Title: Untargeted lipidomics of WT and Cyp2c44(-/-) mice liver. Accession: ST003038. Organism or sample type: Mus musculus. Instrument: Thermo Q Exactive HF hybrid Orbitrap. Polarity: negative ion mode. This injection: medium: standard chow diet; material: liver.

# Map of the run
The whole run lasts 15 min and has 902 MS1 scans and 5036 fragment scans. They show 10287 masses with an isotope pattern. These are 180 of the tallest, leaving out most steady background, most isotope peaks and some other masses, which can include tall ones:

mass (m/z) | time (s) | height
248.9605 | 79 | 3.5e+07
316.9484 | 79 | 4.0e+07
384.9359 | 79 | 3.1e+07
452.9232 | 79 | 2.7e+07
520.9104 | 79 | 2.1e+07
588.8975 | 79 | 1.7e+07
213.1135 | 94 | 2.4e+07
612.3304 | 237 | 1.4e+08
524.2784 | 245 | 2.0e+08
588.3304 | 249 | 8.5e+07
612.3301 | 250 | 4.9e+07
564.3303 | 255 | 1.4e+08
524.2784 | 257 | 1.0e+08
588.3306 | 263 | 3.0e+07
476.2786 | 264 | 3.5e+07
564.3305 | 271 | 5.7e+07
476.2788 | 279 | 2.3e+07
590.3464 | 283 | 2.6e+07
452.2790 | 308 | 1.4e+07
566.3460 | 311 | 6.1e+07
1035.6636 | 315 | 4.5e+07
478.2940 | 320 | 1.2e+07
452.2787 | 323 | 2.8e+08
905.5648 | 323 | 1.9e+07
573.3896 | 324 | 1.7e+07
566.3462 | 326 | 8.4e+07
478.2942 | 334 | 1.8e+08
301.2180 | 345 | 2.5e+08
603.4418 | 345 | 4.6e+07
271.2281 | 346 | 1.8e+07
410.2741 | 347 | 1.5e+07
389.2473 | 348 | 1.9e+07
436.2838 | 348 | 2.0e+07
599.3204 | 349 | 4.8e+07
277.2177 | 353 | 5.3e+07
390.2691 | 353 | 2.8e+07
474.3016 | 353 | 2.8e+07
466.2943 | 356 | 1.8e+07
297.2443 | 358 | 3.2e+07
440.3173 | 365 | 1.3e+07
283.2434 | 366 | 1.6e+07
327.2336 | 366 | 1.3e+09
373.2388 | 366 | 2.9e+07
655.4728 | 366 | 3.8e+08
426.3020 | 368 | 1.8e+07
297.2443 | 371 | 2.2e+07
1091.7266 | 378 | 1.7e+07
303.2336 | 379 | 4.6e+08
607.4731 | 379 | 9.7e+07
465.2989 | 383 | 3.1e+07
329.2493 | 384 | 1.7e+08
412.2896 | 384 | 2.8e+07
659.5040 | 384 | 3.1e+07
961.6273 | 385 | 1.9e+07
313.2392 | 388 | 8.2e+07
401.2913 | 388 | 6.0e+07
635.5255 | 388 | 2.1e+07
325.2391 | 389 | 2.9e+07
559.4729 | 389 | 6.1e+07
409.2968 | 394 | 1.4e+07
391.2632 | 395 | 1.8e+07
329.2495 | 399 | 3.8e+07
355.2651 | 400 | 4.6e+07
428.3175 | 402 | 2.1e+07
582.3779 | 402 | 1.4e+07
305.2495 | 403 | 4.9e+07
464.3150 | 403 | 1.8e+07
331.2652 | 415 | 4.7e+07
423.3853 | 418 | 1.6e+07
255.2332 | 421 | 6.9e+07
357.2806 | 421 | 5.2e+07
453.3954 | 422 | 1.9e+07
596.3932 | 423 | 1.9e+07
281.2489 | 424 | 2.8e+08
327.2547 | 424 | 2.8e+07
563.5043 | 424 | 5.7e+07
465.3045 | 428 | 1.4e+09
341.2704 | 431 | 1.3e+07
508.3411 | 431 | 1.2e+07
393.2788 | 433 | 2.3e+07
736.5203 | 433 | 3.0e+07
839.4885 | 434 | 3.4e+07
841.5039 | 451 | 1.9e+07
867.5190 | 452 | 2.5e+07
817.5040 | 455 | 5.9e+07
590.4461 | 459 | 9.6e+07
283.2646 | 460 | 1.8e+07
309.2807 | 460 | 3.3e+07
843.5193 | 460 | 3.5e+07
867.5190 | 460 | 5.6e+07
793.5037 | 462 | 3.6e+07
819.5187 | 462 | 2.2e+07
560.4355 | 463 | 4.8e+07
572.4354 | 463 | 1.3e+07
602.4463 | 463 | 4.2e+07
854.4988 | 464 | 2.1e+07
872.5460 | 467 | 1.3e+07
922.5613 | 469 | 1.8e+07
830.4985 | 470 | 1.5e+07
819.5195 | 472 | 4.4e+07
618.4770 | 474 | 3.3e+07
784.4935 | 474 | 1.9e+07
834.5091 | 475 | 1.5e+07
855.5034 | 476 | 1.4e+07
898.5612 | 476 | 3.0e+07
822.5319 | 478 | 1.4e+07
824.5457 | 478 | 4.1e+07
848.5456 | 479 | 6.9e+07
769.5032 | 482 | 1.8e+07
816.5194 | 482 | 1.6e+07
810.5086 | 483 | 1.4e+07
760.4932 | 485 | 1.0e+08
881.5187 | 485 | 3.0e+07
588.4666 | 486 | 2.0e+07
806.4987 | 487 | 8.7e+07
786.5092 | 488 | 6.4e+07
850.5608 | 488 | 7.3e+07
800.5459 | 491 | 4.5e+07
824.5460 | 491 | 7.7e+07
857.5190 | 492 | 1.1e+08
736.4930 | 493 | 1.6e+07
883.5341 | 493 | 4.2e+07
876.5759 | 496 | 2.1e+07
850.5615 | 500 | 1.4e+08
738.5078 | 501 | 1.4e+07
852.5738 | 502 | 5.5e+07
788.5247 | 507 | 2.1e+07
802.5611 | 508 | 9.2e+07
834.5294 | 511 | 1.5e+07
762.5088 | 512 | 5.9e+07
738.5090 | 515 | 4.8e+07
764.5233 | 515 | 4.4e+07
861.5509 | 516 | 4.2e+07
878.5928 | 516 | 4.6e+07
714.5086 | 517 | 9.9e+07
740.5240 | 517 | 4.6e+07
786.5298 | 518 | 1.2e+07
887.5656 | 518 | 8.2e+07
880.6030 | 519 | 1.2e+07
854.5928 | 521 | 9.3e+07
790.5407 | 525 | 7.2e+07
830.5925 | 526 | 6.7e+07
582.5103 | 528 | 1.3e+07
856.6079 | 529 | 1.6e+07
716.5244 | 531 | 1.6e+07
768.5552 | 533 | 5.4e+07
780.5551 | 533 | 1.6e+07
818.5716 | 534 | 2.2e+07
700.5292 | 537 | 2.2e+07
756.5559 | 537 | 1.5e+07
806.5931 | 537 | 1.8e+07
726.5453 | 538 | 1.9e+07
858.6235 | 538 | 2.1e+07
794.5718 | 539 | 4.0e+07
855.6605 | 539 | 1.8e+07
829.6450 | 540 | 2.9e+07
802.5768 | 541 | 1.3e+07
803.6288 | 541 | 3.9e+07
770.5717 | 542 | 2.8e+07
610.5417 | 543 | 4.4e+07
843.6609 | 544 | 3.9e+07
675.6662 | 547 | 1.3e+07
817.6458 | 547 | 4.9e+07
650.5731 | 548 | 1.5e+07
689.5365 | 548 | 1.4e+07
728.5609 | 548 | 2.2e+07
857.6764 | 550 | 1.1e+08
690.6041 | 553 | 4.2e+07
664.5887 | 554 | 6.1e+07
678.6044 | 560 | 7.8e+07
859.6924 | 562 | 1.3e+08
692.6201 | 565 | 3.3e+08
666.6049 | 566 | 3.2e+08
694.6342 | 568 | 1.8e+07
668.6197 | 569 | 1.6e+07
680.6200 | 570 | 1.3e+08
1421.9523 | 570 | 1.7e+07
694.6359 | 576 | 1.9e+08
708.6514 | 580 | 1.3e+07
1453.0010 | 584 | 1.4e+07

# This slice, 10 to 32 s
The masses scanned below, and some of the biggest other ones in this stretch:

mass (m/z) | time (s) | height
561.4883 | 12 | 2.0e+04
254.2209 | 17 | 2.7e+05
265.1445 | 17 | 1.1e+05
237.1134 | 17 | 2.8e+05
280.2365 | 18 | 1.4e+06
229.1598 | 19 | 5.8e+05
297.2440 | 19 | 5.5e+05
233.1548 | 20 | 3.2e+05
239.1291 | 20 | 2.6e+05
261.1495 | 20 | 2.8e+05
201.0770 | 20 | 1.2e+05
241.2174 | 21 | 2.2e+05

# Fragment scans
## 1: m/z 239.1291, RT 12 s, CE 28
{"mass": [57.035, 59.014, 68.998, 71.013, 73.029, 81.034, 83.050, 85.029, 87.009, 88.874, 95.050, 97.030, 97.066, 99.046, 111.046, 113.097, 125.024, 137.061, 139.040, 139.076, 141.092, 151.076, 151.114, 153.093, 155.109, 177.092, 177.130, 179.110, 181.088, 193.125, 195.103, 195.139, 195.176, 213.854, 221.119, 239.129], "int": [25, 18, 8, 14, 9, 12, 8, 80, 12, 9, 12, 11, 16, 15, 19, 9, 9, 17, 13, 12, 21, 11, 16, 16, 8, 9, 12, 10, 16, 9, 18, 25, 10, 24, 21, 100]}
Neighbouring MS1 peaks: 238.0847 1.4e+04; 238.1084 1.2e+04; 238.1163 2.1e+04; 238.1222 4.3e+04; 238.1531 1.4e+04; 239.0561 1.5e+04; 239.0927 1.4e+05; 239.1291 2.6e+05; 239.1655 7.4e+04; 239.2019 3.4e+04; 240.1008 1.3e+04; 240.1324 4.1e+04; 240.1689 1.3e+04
The ion is C13H19O4-.
Annotated peaks: 239.129: precursor; 221.119: C13H17O3- (H2O lost); 195.139: C12H19O2- (CO2 lost); 195.103: C11H15O3- (C2H4O lost); 181.088: C10H13O3- (C3H6O lost); 177.092: C11H13O2- (C2H6O2 lost); 155.109: C9H15O2- (C4H4O2 lost); 153.093: C9H13O2- (C4H6O2 lost); 151.114: C10H15O- (C3H4O3 lost); 151.076: C9H11O2- (C4H8O2 lost); 141.092: C8H13O2- (C5H6O2 lost); 139.076: C8H11O2- (C5H8O2 lost); 139.040: C7H7O3- (C6H12O lost); 137.061: C8H9O2- (C5H10O2 lost); 125.024: C6H5O3- (C7H14O lost); 113.097: C7H13O- (C6H6O3 lost); 111.046: C6H7O2- (C7H12O2 lost); 99.046: C5H7O2- (C8H12O2 lost); 97.066: C6H9O- (C7H10O3 lost); 97.030: C5H5O2- (C8H14O2 lost); 95.050: C6H7O- (C7H12O3 lost); 87.009: C3H3O3- (C10H16O lost); 85.029: C4H5O2- (C9H14O2 lost); 83.050: C5H7O- (C8H12O3 lost); 81.034: C5H5O- (C8H14O3 lost); 73.029: C3H5O2- (C10H14O2 lost); 71.013: C3H3O2- (C10H16O2 lost); 68.998: C3HO2- (C10H18O2 lost); 59.014: C2H3O2- (C11H16O2 lost); 57.035: C3H5O- (C10H14O3 lost)

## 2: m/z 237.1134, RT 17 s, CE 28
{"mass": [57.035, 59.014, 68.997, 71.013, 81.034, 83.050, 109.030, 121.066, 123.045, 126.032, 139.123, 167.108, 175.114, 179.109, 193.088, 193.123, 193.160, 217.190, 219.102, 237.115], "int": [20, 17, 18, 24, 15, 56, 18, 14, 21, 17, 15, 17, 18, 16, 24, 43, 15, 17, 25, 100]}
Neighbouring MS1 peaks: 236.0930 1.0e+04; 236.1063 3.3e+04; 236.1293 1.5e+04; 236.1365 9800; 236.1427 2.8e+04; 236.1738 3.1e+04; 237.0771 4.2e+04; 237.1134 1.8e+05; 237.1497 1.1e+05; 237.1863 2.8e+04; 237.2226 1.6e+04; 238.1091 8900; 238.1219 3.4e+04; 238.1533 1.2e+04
Tentative composition C13H17O4-. The spectrum may be mixed.
Annotated peaks: 237.115: precursor; 193.123: C12H17O2- (CO2 lost); 179.109: C11H15O2- (C2H2O2 lost); 175.114: C12H15O- (CH2O3 lost); 167.108: C10H15O2- (C3H2O2 lost); 126.032: C6H6O3-•; 123.045: C7H7O2- (C6H10O2 lost); 121.066: C8H9O- (C5H8O3 lost); 109.030: C6H5O2- (C7H12O2 lost); 83.050: C5H7O- (C8H10O3 lost); 81.034: C5H5O- (C8H12O3 lost); 71.013: C3H3O2- (C10H14O2 lost); 68.997: C3HO2- (C10H16O2 lost); 59.014: C2H3O2- (C11H14O2 lost); 57.035: C3H5O- (C10H12O3 lost)

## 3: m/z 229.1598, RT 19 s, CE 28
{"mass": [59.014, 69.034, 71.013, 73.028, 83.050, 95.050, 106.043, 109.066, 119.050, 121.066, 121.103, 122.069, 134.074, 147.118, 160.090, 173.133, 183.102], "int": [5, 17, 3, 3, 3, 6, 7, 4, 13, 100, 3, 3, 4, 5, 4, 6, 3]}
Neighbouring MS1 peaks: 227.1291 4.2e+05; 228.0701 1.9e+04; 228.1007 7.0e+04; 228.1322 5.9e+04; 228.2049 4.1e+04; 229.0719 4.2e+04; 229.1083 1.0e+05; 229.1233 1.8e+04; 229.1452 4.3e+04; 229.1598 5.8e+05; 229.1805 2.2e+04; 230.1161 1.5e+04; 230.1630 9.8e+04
Tentative composition C16H21O-.
Annotated peaks: 173.133: C13H17- (C3H4O lost); 147.118: C11H15- (C5H6O lost); 121.066: C8H9O- (C8H12 lost); 119.050: C8H7O- (C8H14 lost); 95.050: C6H7O- (C10H14 lost); 69.034: C4H5O- (C12H16 lost)

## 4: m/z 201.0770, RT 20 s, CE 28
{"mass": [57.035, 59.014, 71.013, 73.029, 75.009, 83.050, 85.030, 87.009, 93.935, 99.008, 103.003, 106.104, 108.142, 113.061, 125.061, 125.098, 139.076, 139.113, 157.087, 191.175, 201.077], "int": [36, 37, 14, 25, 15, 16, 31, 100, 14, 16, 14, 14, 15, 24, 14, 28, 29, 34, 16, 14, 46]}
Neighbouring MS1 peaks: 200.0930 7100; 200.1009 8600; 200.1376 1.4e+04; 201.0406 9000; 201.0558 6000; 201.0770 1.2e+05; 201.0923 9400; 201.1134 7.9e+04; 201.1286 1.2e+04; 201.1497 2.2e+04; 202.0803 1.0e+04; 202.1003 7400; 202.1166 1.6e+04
Likely formula C9H14O5 ([M-H]-, ion C9H13O5-). The spectrum may be mixed.
Annotated peaks: 201.077: precursor; 157.087: C8H13O3- (CO2 lost); 139.076: C8H11O2- (CH2O3 lost); 125.061: C7H9O2- (C2H4O3 lost); 113.061: C6H9O2- (C3H4O3 lost); 103.003: C3H3O4- (C6H10O lost); 99.008: C4H3O3- (C5H10O2 lost); 87.009: C3H3O3- (C6H10O2 lost); 85.030: C4H5O2- (C5H8O3 lost); 83.050: C5H7O- (C4H6O4 lost); 75.009: C2H3O3- (C7H10O2 lost); 73.029: C3H5O2- (C6H8O3 lost); 71.013: C3H3O2- (C6H10O3 lost); 59.014: C2H3O2- (C7H10O3 lost); 57.035: C3H5O- (C6H8O4 lost)

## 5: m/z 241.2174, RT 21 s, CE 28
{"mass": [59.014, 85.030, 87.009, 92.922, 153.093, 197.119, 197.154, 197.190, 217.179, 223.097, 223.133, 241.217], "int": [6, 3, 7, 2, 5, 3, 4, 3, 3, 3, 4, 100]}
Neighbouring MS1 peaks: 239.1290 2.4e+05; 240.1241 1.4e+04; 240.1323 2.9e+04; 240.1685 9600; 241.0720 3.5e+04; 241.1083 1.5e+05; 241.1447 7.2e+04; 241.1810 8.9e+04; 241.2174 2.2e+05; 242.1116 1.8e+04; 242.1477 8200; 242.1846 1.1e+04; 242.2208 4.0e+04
Tentative composition C15H29O2-. The spectrum may be mixed.

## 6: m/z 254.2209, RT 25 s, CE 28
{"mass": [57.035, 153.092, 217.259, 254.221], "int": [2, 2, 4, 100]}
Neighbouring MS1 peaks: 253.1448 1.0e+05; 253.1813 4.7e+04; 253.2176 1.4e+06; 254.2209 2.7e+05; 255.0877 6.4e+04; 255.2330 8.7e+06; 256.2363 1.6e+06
Tentative composition C16H29O2-. The selected precursor is its M+1 isotope peak.

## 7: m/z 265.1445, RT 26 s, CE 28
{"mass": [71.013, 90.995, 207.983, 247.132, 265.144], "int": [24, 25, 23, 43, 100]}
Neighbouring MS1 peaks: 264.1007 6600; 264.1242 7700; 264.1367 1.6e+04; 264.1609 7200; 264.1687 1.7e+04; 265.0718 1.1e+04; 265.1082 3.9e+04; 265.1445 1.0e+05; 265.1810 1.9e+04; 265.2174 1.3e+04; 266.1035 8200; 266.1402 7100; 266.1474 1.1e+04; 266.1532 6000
Tentative composition C15H21O4-.

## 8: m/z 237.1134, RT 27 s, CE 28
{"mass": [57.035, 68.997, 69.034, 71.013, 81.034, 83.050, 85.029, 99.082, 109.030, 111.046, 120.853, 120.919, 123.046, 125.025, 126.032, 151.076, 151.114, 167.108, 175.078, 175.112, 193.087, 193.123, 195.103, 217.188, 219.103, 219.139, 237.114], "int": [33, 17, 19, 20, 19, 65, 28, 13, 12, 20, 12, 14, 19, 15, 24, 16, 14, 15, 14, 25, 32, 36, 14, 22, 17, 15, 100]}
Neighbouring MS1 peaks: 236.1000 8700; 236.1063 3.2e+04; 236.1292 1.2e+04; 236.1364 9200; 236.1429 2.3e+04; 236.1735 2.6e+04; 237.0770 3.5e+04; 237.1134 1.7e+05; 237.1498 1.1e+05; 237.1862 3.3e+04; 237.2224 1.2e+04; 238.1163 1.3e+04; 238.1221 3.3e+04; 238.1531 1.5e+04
The ion is C13H17O4-.
Annotated peaks: 237.114: precursor; 219.103: C13H15O3- (H2O lost); 195.103: C11H15O3- (C2H2O lost); 193.123: C12H17O2- (CO2 lost); 193.087: C11H13O3- (C2H4O lost); 175.112: C12H15O- (CH2O3 lost); 175.078: C11H11O2- (C2H6O2 lost); 167.108: C10H15O2- (C3H2O2 lost); 151.114: C10H15O- (C3H2O3 lost); 151.076: C9H11O2- (C4H6O2 lost); 126.032: C6H6O3-•; 125.025: C6H5O3- (C7H12O lost); 123.046: C7H7O2- (C6H10O2 lost); 111.046: C6H7O2- (C7H10O2 lost); 109.030: C6H5O2- (C7H12O2 lost); 99.082: C6H11O- (C7H6O3 lost); 85.029: C4H5O2- (C9H12O2 lost); 83.050: C5H7O- (C8H10O3 lost); 81.034: C5H5O- (C8H12O3 lost); 71.013: C3H3O2- (C10H14O2 lost); 69.034: C4H5O- (C9H12O3 lost); 68.997: C3HO2- (C10H16O2 lost); 57.035: C3H5O- (C10H12O3 lost)

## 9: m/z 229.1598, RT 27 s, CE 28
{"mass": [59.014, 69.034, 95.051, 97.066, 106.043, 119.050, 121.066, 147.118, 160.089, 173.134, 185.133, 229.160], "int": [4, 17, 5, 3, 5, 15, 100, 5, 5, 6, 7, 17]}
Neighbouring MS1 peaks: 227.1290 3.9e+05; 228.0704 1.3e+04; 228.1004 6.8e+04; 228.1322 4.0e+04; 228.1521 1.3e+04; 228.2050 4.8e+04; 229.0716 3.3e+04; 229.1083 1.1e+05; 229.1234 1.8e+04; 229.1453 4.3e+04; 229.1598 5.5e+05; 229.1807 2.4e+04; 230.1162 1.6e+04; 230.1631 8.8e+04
Tentative composition C16H21O-.
Annotated peaks: 229.160: precursor; 185.133: C14H17- (C2H4O lost); 173.134: C13H17- (C3H4O lost); 147.118: C11H15- (C5H6O lost); 121.066: C8H9O- (C8H12 lost); 119.050: C8H7O- (C8H14 lost); 95.051: C6H7O- (C10H14 lost); 69.034: C4H5O- (C12H16 lost)

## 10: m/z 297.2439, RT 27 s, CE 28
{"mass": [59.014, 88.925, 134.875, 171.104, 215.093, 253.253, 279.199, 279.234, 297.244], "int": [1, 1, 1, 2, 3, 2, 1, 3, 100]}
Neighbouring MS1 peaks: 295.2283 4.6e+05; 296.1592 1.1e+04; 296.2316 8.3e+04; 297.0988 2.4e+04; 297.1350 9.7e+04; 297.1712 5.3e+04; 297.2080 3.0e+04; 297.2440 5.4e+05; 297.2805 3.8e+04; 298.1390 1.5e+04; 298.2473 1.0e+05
The ion is C18H33O3-. Likely class: Fatty Acyls.
Annotated peaks: 297.244: precursor; 279.234: C18H31O2- (H2O lost); 253.253: C17H33O- (CO2 lost); 171.104: C9H15O3- (C9H18 lost); 59.014: C2H3O2-

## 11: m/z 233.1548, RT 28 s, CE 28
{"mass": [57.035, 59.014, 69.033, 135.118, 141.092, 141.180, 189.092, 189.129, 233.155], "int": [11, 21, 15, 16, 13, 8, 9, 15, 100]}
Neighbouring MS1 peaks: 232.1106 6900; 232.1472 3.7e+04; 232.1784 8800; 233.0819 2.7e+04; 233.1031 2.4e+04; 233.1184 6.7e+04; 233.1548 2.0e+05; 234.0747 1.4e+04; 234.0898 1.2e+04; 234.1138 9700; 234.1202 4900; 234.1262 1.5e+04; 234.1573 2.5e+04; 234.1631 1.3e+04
Likely formula C15H22O2 ([M-H]-, ion C15H21O2-).
Annotated peaks: 233.155: precursor; 189.129: C13H17O- (C2H4O lost); 189.092: C12H13O2- (C3H8 lost); 141.092: C8H13O2- (C7H8 lost); 135.118: C10H15- (C5H6O2 lost); 59.014: C2H3O2- (C13H18 lost); 57.035: C3H5O- (C12H16O lost)

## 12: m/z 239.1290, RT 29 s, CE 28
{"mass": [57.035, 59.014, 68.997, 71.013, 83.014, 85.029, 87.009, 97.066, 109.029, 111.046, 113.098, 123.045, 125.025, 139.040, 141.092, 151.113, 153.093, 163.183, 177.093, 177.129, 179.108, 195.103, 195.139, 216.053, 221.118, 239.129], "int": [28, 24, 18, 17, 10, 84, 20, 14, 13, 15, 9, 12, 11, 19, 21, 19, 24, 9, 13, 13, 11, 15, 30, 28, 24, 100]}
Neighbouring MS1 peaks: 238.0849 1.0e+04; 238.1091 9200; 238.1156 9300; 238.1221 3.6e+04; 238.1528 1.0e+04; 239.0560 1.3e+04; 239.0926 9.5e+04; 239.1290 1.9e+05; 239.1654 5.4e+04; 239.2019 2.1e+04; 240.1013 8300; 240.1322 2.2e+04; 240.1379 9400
The ion is C13H19O4-.
Annotated peaks: 239.129: precursor; 221.118: C13H17O3- (H2O lost); 195.139: C12H19O2- (CO2 lost); 195.103: C11H15O3- (C2H4O lost); 179.108: C11H15O2- (C2H4O2 lost); 177.129: C12H17O- (CH2O3 lost); 177.093: C11H13O2- (C2H6O2 lost); 153.093: C9H13O2- (C4H6O2 lost); 151.113: C10H15O- (C3H4O3 lost); 141.092: C8H13O2- (C5H6O2 lost); 139.040: C7H7O3- (C6H12O lost); 125.025: C6H5O3- (C7H14O lost); 123.045: C7H7O2- (C6H12O2 lost); 113.098: C7H13O- (C6H6O3 lost); 111.046: C6H7O2- (C7H12O2 lost); 109.029: C6H5O2- (C7H14O2 lost); 97.066: C6H9O- (C7H10O3 lost); 87.009: C3H3O3- (C10H16O lost); 85.029: C4H5O2- (C9H14O2 lost); 83.014: C4H3O2- (C9H16O2 lost); 71.013: C3H3O2- (C10H16O2 lost); 68.997: C3HO2- (C10H18O2 lost); 59.014: C2H3O2- (C11H16O2 lost); 57.035: C3H5O- (C10H14O3 lost)

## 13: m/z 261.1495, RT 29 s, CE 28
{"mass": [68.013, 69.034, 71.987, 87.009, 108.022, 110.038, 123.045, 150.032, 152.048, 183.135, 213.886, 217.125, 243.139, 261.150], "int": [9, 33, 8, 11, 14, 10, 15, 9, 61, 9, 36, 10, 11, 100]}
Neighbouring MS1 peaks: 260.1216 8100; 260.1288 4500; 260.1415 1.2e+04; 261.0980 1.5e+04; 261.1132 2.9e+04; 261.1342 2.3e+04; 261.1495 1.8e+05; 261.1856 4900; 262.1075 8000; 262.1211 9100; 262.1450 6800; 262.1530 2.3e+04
Tentative composition C16H21O3-.
Annotated peaks: 261.150: precursor; 243.139: C16H19O2- (H2O lost); 217.125: C14H17O2- (C2H4O lost); 152.048: C8H8O3-•; 150.032: C8H6O3-•; 123.045: C7H7O2- (C9H14O lost); 110.038: C6H6O2-•; 108.022: C6H4O2-•; 87.009: C3H3O3- (C13H18 lost)

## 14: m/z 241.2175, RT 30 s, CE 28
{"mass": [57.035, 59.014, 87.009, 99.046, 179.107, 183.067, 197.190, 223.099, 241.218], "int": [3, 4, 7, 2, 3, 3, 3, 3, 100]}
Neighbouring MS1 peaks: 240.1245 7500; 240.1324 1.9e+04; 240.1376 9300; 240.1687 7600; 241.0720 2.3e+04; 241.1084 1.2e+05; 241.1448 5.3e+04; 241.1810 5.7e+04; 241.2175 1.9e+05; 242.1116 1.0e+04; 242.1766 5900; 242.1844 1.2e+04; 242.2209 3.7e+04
Likely formula C15H30O2 ([M-H]-, ion C15H29O2-). The spectrum may be mixed.

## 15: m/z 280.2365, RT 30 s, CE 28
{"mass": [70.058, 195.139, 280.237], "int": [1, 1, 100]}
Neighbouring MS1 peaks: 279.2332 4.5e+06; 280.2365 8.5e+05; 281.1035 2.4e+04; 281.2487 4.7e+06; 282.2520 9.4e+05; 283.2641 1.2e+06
The ion is C18H31O2-. The selected precursor is its M+1 isotope peak.

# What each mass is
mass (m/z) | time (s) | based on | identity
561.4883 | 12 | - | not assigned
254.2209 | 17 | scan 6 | perhaps an isotope peak of C16H29O2-
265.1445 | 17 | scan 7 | tentatively C15H21O4-
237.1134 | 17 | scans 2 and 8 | tentatively C13H17O4- (the spectrum may be mixed)
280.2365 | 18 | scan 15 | perhaps an isotope peak of C18H31O2-
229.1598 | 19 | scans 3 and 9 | tentatively C16H21O-
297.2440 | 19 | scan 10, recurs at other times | C18H33O3- (perhaps background, or a peak's tail)
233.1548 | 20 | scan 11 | probably C15H22O2 [M-H]-
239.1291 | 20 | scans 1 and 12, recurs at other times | C13H19O4- (perhaps background, or a peak's tail)
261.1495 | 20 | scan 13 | tentatively C16H21O3-
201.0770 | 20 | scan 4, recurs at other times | probably C9H14O5 [M-H]- (the spectrum may be mixed) (perhaps background, or a peak's tail)
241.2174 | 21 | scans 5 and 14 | probably C15H30O2 [M-H]- (the spectrum may be mixed)